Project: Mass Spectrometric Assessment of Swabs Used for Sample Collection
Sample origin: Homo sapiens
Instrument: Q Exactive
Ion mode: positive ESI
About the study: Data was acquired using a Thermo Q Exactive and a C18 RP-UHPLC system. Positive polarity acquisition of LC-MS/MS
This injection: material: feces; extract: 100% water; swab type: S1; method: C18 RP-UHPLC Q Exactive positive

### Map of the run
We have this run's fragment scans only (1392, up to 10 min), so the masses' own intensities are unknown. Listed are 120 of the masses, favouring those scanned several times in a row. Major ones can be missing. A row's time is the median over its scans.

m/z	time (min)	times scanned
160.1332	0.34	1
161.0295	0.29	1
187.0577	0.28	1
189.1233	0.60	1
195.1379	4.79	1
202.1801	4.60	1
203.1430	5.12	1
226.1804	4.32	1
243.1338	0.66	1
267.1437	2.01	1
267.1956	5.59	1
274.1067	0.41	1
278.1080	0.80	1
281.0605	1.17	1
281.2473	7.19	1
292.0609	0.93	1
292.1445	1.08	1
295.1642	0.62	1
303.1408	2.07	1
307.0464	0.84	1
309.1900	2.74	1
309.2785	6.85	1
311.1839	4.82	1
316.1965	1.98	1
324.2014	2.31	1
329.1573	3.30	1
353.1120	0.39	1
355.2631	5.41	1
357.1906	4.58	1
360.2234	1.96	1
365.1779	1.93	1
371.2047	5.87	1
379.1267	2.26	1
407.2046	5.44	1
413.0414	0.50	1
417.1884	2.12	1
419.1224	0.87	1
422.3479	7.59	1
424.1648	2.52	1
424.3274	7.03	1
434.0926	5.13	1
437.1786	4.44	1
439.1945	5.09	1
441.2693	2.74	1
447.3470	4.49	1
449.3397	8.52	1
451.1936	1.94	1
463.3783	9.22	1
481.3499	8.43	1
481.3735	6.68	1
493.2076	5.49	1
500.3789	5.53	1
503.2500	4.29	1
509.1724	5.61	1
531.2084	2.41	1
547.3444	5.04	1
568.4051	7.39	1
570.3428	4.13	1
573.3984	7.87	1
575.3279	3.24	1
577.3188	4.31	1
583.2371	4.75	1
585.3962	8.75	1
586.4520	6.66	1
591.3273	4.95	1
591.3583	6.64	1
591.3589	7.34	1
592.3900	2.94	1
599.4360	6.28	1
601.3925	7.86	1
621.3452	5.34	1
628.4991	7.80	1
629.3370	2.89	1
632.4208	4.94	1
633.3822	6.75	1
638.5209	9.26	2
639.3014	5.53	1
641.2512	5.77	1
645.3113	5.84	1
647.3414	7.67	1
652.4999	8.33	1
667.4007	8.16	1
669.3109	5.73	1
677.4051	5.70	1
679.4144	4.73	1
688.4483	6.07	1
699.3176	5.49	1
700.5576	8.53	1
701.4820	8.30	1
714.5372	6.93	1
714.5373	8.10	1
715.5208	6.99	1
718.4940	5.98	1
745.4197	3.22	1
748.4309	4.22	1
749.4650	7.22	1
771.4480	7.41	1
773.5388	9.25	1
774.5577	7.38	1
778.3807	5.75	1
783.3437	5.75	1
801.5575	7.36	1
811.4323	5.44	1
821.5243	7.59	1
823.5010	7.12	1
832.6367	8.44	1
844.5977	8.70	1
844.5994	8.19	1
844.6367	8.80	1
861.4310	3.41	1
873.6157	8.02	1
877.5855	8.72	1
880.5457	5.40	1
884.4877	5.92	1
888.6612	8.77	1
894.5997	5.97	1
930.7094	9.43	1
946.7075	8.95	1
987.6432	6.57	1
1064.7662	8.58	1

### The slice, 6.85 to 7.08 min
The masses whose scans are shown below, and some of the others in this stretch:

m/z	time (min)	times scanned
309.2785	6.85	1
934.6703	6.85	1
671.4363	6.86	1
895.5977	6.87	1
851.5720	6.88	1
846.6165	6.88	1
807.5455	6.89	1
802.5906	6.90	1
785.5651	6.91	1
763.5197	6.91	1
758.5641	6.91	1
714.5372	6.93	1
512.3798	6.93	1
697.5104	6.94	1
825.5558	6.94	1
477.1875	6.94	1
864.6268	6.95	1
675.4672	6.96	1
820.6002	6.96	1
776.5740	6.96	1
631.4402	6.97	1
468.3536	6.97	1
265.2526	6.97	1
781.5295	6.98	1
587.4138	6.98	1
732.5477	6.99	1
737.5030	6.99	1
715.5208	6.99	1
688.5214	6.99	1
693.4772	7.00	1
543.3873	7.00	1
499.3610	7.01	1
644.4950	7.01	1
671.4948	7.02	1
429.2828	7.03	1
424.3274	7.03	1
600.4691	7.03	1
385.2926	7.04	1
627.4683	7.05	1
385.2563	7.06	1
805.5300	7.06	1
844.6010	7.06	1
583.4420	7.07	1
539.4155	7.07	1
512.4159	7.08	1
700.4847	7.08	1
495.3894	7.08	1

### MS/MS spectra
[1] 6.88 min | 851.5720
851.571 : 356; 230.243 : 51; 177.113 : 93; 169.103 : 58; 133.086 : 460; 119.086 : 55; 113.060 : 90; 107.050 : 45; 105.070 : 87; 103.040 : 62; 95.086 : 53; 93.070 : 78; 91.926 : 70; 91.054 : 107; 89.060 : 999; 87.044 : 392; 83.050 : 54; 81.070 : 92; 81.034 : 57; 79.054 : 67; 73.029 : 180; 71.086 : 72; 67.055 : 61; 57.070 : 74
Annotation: Small ions: 119.086 C9H11+, 113.060 C6H9O2+, 105.070 C8H9+, 103.040 C4H7O3+, 95.086 C7H11+, 93.070 C7H9+, 91.054 C7H7+, 89.060 C4H9O2+, 87.044 C4H7O2+, 83.050 C5H7O+, 81.070 C6H9+, 81.034 C5H5O+, 79.054 C6H7+, 73.029 C3H5O2+, 71.086 C5H11+, 67.055 C5H7+, 57.070 C4H9+. Commonly read as 89.060 (polyethylene glycol unit), though other structures fit.

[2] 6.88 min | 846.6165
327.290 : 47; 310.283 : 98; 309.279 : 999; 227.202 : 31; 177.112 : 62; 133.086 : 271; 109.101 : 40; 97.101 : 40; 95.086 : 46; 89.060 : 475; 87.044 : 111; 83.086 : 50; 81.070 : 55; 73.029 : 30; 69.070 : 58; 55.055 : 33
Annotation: Tentative composition C42H88NO15+. This ion alone may not settle the call.
Peaks:
- 69.070 = C5H9+
- 81.070 = C6H9+
- 83.086 = C6H11+
- 87.044 = C4H7O2+
- 89.060 = C4H9O2+
- 95.086 = C7H11+
- 97.101 = C7H13+
- 309.279 = C20H37O2+
- 327.290 = C20H39O3+

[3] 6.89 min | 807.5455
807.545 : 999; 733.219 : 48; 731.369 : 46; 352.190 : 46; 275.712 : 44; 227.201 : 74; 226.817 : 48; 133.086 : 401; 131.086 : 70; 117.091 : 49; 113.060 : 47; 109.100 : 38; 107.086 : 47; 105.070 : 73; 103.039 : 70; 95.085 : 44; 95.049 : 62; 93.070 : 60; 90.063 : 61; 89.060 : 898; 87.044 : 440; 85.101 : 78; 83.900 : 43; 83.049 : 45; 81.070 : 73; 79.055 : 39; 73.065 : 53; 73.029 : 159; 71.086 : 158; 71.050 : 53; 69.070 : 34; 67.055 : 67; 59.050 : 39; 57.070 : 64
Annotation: Small ions: 131.086 C10H11+, 117.091 C6H13O2+, 113.060 C6H9O2+, 107.086 C8H11+, 105.070 C8H9+, 103.039 C4H7O3+, 95.049 C6H7O+, 93.070 C7H9+, 89.060 C4H9O2+, 87.044 C4H7O2+, 85.101 C6H13+, 83.049 C5H7O+, 81.070 C6H9+, 73.065 C4H9O+, 73.029 C3H5O2+, 71.086 C5H11+, 71.050 C4H7O+, 67.055 C5H7+, 57.070 C4H9+. Commonly read as 89.060 (polyethylene glycol unit), though other structures fit.

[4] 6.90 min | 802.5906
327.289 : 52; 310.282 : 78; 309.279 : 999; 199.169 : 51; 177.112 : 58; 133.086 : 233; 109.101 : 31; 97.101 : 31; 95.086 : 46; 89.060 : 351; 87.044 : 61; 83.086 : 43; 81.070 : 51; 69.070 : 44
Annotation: Small ions: 89.060 C4H9O2+, 87.044 C4H7O2+, 81.070 C6H9+. Commonly read as 89.060 (polyethylene glycol unit), though other structures fit.

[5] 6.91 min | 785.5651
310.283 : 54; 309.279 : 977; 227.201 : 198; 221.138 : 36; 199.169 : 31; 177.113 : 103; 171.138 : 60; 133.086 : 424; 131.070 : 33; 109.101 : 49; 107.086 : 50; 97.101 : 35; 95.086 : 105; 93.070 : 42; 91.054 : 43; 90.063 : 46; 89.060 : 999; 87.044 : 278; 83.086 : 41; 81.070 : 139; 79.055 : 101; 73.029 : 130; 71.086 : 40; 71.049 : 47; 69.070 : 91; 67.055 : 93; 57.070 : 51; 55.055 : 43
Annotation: Small ions: 95.086 C7H11+, 89.060 C4H9O2+, 87.044 C4H7O2+, 81.070 C6H9+, 79.055 C6H7+, 73.029 C3H5O2+, 69.070 C5H9+, 67.055 C5H7+, 57.070 C4H9+. Commonly read as 89.060 (polyethylene glycol unit), though other structures fit.

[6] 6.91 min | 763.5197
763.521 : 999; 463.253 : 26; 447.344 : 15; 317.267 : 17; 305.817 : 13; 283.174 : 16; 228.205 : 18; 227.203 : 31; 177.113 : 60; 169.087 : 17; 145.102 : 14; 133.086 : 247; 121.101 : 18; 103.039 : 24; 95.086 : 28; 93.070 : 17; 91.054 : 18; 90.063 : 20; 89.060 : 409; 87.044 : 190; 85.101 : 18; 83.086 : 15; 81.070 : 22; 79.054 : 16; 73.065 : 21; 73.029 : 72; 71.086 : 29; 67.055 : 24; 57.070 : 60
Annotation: Small ions: 103.039 C4H7O3+, 95.086 C7H11+, 89.060 C4H9O2+, 87.044 C4H7O2+, 81.070 C6H9+, 73.065 C4H9O+, 73.029 C3H5O2+, 71.086 C5H11+, 67.055 C5H7+, 57.070 C4H9+. Commonly read as 89.060 (polyethylene glycol unit), though other structures fit.

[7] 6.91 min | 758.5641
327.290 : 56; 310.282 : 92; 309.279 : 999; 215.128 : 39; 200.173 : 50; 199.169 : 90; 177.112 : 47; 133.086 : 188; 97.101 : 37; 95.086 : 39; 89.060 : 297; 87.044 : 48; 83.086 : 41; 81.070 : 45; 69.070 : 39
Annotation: Tentative composition C38H80NO13+.
Peaks:
- 81.070 = C6H9+
- 83.086 = C6H11+
- 87.044 = C4H7O2+
- 89.060 = C4H9O2+
- 199.169 = C12H23O2+
- 309.279 = C20H37O2+
- 327.290 = C20H39O3+

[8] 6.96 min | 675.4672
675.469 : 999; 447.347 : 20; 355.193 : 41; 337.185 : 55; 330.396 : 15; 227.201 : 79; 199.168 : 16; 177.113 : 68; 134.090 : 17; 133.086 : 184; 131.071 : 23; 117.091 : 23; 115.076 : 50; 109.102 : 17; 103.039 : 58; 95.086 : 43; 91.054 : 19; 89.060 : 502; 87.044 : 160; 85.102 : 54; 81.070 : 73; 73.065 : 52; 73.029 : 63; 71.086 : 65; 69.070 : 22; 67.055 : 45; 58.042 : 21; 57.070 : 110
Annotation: Formula candidates: C36H67O11+ 0.79. Top candidate: [M+H]+ of C36H66O11. Assuming C36H67O11+: peaks explained: 227.201 C14H27O2+, 131.071 C6H11O3+, 117.091 C6H13O2+, 115.076 C6H11O2+, 103.039 C4H7O3+, 95.086 C7H11+, 89.060 C4H9O2+, 87.044 C4H7O2+, 85.102 C6H13+, 81.070 C6H9+, 73.065 C4H9O+, 73.029 C3H5O2+, 71.086 C5H11+, 69.070 C5H9+, 67.055 C5H7+, 57.070 C4H9+.

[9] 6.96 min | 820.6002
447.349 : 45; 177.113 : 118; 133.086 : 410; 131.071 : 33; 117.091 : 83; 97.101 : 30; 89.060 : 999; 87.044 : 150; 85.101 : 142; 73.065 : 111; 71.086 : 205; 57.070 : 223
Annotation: C40H86NO15+; most likely C40H82O15 as [M+NH4]+. No structure assigned.
Peaks:
- 57.070 = C4H9+
- 71.086 = C5H11+
- 73.065 = C4H9O+
- 85.101 = C6H13+
- 87.044 = C4H7O2+
- 89.060 = C4H9O2+
- 117.091 = C6H13O2+
- 447.349 = C28H47O4+
Structure candidates for C40H82O15 [M+NH4]+, most likely first:
- 0.42 CCCCCCCCCCCCOCCOCCOCCOCCOCCOCCOCCOCCOCCOCCOCCOCCOCCOCCO
- 0.58 not listed

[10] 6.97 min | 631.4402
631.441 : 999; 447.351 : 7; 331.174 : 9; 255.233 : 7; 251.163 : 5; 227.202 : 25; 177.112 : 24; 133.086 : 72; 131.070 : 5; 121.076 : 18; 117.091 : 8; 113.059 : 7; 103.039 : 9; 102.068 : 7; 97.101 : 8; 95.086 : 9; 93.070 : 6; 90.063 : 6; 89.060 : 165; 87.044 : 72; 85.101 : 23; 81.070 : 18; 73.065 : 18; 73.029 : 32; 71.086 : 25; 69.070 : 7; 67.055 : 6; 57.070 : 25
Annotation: C32H64NaO10+; most likely C32H64O10 as [M+Na]+. No structure assigned. This ion alone may not settle the call.
Peaks:
- 57.070 = C4H9+
- 69.070 = C5H9+
- 71.086 = C5H11+
- 73.029 = C3H5O2+
- 73.065 = C4H9O+
- 81.070 = C6H9+
- 85.101 = C6H13+
- 87.044 = C4H7O2+
- 89.060 = C4H9O2+
- 95.086 = C7H11+
- 97.101 = C7H13+
- 103.039 = C4H7O3+
- 117.091 = C6H13O2+
- 255.233 = C16H31O2+
- 631.441 = C32H64NaO10+ (precursor)

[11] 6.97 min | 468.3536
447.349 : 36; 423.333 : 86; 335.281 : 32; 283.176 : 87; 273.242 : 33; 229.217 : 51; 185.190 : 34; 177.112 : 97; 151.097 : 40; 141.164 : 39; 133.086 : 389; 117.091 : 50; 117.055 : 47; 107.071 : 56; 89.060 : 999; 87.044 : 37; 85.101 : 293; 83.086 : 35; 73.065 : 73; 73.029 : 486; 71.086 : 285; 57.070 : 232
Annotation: C23H50NO8+; most likely C23H46O8 as [M+NH4]+. No structure assigned.
Peaks:
- 57.070 = C4H9+
- 71.086 = C5H11+
- 73.029 = C3H5O2+
- 73.065 = C4H9O+
- 85.101 = C6H13+
- 89.060 = C4H9O2+
- 107.071 = C4H11O3+
- 117.055 = C5H9O3+
- 117.091 = C6H13O2+
- 151.097 = C6H15O4+
- 229.217 = C14H29O2+
- 283.176 = C12H27O7+
- 423.333 = C22H47O7+ loss of CH3NO
Structure candidates for C23H46O8 [M+NH4]+, most likely first:
- 0.19 CCCCCCCCCCOCCOCCOCCOCCOCCOCCOC=O (in silico)
- 0.81 not listed

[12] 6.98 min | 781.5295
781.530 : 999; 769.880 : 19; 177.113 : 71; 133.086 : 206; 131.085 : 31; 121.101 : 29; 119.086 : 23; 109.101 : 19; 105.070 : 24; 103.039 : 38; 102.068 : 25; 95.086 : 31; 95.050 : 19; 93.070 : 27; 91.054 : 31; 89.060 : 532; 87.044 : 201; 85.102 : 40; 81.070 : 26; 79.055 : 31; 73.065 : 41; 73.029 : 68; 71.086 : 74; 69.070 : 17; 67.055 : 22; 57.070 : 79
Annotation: C38H78NaO14+; most likely C38H78O14 as [M+Na]+. No structure assigned. This ion alone may not settle the call.
Peaks:
- 57.070 = C4H9+
- 67.055 = C5H7+
- 71.086 = C5H11+
- 73.029 = C3H5O2+
- 73.065 = C4H9O+
- 79.055 = C6H7+
- 81.070 = C6H9+
- 85.102 = C6H13+
- 87.044 = C4H7O2+
- 89.060 = C4H9O2+
- 91.054 = C7H7+
- 93.070 = C7H9+
- 95.086 = C7H11+
- 103.039 = C4H7O3+
- 105.070 = C8H9+
- 119.086 = C9H11+
- 121.101 = C9H13+
- 131.085 = C10H11+
- 781.530 = C38H78NaO14+ (precursor)

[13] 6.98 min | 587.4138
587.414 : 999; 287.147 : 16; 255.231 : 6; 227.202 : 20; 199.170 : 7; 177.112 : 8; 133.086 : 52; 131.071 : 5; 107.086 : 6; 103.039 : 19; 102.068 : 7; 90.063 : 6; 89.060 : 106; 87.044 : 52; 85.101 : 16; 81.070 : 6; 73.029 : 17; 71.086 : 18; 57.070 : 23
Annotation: Small ions: 131.071 C6H11O3+, 107.086 C8H11+, 103.039 C4H7O3+, 89.060 C4H9O2+, 87.044 C4H7O2+, 85.101 C6H13+, 81.070 C6H9+, 73.029 C3H5O2+, 71.086 C5H11+, 57.070 C4H9+. Commonly read as 89.060 (polyethylene glycol unit), though other structures fit. Formula candidates: C32H59O9+ 0.28.

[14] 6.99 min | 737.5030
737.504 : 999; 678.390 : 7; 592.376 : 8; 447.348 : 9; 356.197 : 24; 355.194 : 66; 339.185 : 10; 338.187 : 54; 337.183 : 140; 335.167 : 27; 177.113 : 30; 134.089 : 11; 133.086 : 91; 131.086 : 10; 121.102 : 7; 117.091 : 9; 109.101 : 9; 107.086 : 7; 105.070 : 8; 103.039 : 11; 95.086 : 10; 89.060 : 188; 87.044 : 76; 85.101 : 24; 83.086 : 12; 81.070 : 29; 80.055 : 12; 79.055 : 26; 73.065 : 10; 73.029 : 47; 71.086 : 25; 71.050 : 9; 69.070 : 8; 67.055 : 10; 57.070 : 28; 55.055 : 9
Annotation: C36H74NaO13+; most likely C36H74O13 as [M+Na]+. No structure assigned. This ion alone may not settle the call.
Peaks:
- 55.055 = C4H7+
- 57.070 = C4H9+
- 67.055 = C5H7+
- 69.070 = C5H9+
- 71.050 = C4H7O+
- 71.086 = C5H11+
- 73.029 = C3H5O2+
- 73.065 = C4H9O+
- 79.055 = C6H7+
- 81.070 = C6H9+
- 83.086 = C6H11+
- 85.101 = C6H13+
- 87.044 = C4H7O2+
- 89.060 = C4H9O2+
- 95.086 = C7H11+
- 103.039 = C4H7O3+
- 105.070 = C8H9+
- 109.101 = C8H13+
- 117.091 = C6H13O2+
- 131.086 = C10H11+
- 335.167 = C13H28NaO8+
- 737.504 = C36H74NaO13+ (precursor)

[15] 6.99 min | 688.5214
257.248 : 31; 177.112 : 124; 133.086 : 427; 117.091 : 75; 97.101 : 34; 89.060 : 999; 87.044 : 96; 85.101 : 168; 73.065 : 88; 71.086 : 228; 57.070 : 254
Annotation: Tentatively CCCCCCCCCCCCOCCOCCOCCOCCOCCOCCOCCOCCOCCOCCOCCO or a related isomer (C34H70O12, [M+NH4]+).
Peaks:
- 57.070 = C4H9+
- 71.086 = C5H11+
- 73.065 = C4H9O+
- 85.101 = C6H13+
- 87.044 = C4H7O2+
- 89.060 = C4H9O2+
- 117.091 = C6H13O2+

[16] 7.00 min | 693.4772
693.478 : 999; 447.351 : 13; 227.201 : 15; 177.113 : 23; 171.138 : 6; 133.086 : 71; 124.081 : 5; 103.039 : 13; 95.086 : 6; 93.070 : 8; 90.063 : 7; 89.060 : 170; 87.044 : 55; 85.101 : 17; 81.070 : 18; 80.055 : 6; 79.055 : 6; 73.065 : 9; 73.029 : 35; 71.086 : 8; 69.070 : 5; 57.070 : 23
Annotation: Elutes with scan 15, and the two masses fit one molecule, C34H70O12, as [M+NH4]+ there and [M+Na]+ here. The ion is then C34H70NaO12+.
Peaks:
- 57.070 = C4H9+
- 71.086 = C5H11+
- 73.029 = C3H5O2+
- 73.065 = C4H9O+
- 81.070 = C6H9+
- 85.101 = C6H13+
- 87.044 = C4H7O2+
- 89.060 = C4H9O2+
- 93.070 = C7H9+
- 103.039 = C4H7O3+
- 227.201 = C14H27O2+
- 693.478 = C34H70NaO12+ (precursor)

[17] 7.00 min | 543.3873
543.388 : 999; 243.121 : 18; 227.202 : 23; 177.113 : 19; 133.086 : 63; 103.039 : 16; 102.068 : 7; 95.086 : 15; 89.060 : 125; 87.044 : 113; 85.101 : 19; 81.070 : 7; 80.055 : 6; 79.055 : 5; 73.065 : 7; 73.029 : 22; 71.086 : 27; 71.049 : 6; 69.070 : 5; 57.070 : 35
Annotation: Small ions: 103.039 C4H7O3+, 95.086 C7H11+, 89.060 C4H9O2+, 87.044 C4H7O2+, 85.101 C6H13+, 81.070 C6H9+, 73.065 C4H9O+, 73.029 C3H5O2+, 71.086 C5H11+, 57.070 C4H9+. Commonly read as 89.060 (polyethylene glycol unit), though other structures fit. Formula candidates: C30H55O8+ 0.32.

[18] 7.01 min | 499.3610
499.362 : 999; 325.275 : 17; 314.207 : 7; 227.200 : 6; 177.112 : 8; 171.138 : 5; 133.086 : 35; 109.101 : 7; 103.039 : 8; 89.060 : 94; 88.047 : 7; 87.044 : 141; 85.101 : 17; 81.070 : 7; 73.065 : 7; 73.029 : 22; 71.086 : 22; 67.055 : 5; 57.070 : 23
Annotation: Small ions: 103.039 C4H7O3+, 89.060 C4H9O2+, 87.044 C4H7O2+, 85.101 C6H13+, 73.029 C3H5O2+, 71.086 C5H11+, 57.070 C4H9+. Commonly read as 89.060 (polyethylene glycol unit), though other structures fit. Formula candidates: C28H51O7+ 0.21.

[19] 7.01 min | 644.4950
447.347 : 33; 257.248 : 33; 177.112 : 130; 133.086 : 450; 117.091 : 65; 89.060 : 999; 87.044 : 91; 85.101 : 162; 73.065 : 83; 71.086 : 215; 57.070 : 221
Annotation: Tentatively CCCCCCCCCCCCOCCOCCOCCOCCOCCOCCOCCOCCOCCOCCO or a related isomer (C32H66O11, [M+NH4]+).
Peaks:
- 57.070 = C4H9+
- 71.086 = C5H11+
- 73.065 = C4H9O+
- 85.101 = C6H13+
- 87.044 = C4H7O2+
- 89.060 = C4H9O2+
- 117.091 = C6H13O2+

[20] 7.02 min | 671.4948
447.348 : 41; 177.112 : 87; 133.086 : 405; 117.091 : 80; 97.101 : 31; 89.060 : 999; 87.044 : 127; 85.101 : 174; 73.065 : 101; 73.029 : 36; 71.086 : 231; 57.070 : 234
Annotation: Comes out with scan 15, and together they fit one molecule, C34H70O12, as [M+NH4]+ there and [M+H]+ here. Tentatively CCCCCCCCCCCCOCCOCCOCCOCCOCCOCCOCCOCCOCCOCCOCCO or a related isomer (C34H70O12, [M+H]+). Likely class: Organooxygen compounds.
Peaks:
- 57.070 = C4H9+
- 71.086 = C5H11+
- 73.065 = C4H9O+
- 85.101 = C6H13+
- 87.044 = C4H7O2+
- 89.060 = C4H9O2+
- 117.091 = C6H13O2+

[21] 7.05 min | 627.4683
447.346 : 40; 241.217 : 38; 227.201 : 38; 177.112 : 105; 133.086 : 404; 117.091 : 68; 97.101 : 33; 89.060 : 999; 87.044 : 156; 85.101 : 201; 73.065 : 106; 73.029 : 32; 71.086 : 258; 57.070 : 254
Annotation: Appears at about the same time as scan 19, and the two masses fit one molecule, C32H66O11, as [M+NH4]+ there and [M+H]+ here. Tentatively CCCCCCCCCCCCOCCOCCOCCOCCOCCOCCOCCOCCOCCOCCO or a related isomer (C32H66O11, [M+H]+). Likely class: Organooxygen compounds.
Peaks:
- 57.070 = C4H9+
- 71.086 = C5H11+
- 73.065 = C4H9O+
- 85.101 = C6H13+
- 87.044 = C4H7O2+
- 89.060 = C4H9O2+
- 117.091 = C6H13O2+

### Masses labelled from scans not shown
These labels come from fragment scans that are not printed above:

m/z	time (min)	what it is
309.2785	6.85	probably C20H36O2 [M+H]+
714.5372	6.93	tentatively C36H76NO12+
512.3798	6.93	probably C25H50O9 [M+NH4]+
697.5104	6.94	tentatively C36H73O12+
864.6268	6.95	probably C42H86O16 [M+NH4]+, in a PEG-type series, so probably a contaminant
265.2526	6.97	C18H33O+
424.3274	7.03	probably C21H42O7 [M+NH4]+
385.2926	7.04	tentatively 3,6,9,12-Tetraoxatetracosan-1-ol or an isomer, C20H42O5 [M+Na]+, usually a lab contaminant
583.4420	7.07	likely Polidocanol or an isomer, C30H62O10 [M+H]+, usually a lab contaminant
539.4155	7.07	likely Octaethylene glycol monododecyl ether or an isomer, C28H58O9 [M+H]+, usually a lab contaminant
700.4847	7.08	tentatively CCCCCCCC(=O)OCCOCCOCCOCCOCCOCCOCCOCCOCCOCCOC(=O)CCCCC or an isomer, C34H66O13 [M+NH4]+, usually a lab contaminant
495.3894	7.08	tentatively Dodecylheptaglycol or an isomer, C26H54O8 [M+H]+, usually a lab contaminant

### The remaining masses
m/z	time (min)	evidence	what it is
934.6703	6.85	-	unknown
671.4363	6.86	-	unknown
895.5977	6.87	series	likely a PEG-type polymer or detergent, one of a series with steps of C2H4O
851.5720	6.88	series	likely a PEG-type polymer or detergent, one of a series with steps of C2H4O
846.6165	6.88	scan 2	tentatively C42H88NO15+
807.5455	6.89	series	likely a PEG-type polymer or detergent, one of a series with steps of C2H4O
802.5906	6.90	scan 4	unknown
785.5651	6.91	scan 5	unknown
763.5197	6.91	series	likely a PEG-type polymer or detergent, one of a series with steps of C2H4O
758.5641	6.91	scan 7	tentatively C38H80NO13+
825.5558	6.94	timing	probably [M+Na]+ of the molecule that gives 820.6002 (C40H82O15), in a PEG-type series, so probably a contaminant
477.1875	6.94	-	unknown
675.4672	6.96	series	likely a PEG-type polymer or detergent, one of a series with steps of C2H4O
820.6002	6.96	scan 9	probably C40H82O15 [M+NH4]+, in a PEG-type series, so probably a contaminant
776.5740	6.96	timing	probably [M+NH4]+ of the molecule that gives 781.5295 (C38H78O14)
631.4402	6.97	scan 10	probably C32H64O10 [M+Na]+, in a PEG-type series, so probably a contaminant
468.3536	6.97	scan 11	probably C23H46O8 [M+NH4]+
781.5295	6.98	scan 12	probably C38H78O14 [M+Na]+
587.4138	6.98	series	likely a PEG-type polymer or detergent, one of a series with steps of C2H4O
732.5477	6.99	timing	probably [M+NH4]+ of the molecule that gives 737.5030 (C36H74O13)
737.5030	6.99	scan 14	probably C36H74O13 [M+Na]+
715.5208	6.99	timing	probably [M+H]+ of the molecule that gives 737.5030 (C36H74O13)
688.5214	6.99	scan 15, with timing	probably [M+NH4]+ of the molecule that gives 671.4948 (C34H70O12), usually a lab contaminant
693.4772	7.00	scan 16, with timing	probably [M+Na]+ of the molecule that gives 671.4948 (C34H70O12), usually a lab contaminant
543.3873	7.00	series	likely a PEG-type polymer or detergent, one of a series with steps of C2H4O
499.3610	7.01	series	likely a PEG-type polymer or detergent, one of a series with steps of C2H4O
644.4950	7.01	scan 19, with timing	probably [M+NH4]+ of the molecule that gives 627.4683 (tentatively CCCCCCCCCCCCOCCOCCOCCOCCOCCOCCOCCOCCOCCOCCO or an isomer), usually a lab contaminant
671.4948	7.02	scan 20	tentatively CCCCCCCCCCCCOCCOCCOCCOCCOCCOCCOCCOCCOCCOCCOCCO or an isomer, C34H70O12 [M+H]+, usually a lab contaminant
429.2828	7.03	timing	probably [M+Na]+ of the molecule that gives 424.3274 (C21H42O7)
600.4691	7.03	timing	probably [M+NH4]+ of the molecule that gives 583.4420 (likely Polidocanol or an isomer), usually a lab contaminant
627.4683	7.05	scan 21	tentatively CCCCCCCCCCCCOCCOCCOCCOCCOCCOCCOCCOCCOCCOCCO or an isomer, C32H66O11 [M+H]+, usually a lab contaminant
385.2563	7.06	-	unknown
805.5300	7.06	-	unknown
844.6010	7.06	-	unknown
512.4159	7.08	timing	probably [M+NH4]+ of the molecule that gives 495.3894 (tentatively Dodecylheptaglycol or an isomer), usually a lab contaminant

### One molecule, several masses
- At 6.96 min, 2 masses probably come from one molecule, C40H82O15, in a PEG-type series, so probably a contaminant: 820.6002 [M+NH4]+ and 825.5558 [M+Na]+.
- At 6.98 min, 2 masses probably come from one molecule, C38H78O14: 781.5295 [M+Na]+ and 776.5740 [M+NH4]+.
- At 6.99 min, 3 masses probably come from one molecule, C36H74O13: 737.5030 [M+Na]+, 715.5208 [M+H]+ and 732.5477 [M+NH4]+.
- At 7.02 min, 3 masses probably come from one molecule, tentatively CCCCCCCCCCCCOCCOCCOCCOCCOCCOCCOCCOCCOCCOCCOCCO or an isomer (C34H70O12), usually a lab contaminant: 671.4948 [M+H]+, 693.4772 [M+Na]+ and 688.5214 [M+NH4]+.
- At 7.03 min, 2 masses probably come from one molecule, C21H42O7: 424.3274 [M+NH4]+ and 429.2828 [M+Na]+.
- At 7.05 min, 2 masses probably come from one molecule, tentatively CCCCCCCCCCCCOCCOCCOCCOCCOCCOCCOCCOCCOCCOCCO or an isomer (C32H66O11), usually a lab contaminant: 627.4683 [M+H]+ and 644.4950 [M+NH4]+.
- At 7.07 min, 2 masses probably come from one molecule, likely Polidocanol or an isomer (C30H62O10), usually a lab contaminant: 583.4420 [M+H]+ and 600.4691 [M+NH4]+.
- At 7.08 min, 2 masses probably come from one molecule, tentatively Dodecylheptaglycol or an isomer (C26H54O8), usually a lab contaminant: 495.3894 [M+H]+ and 512.4159 [M+NH4]+.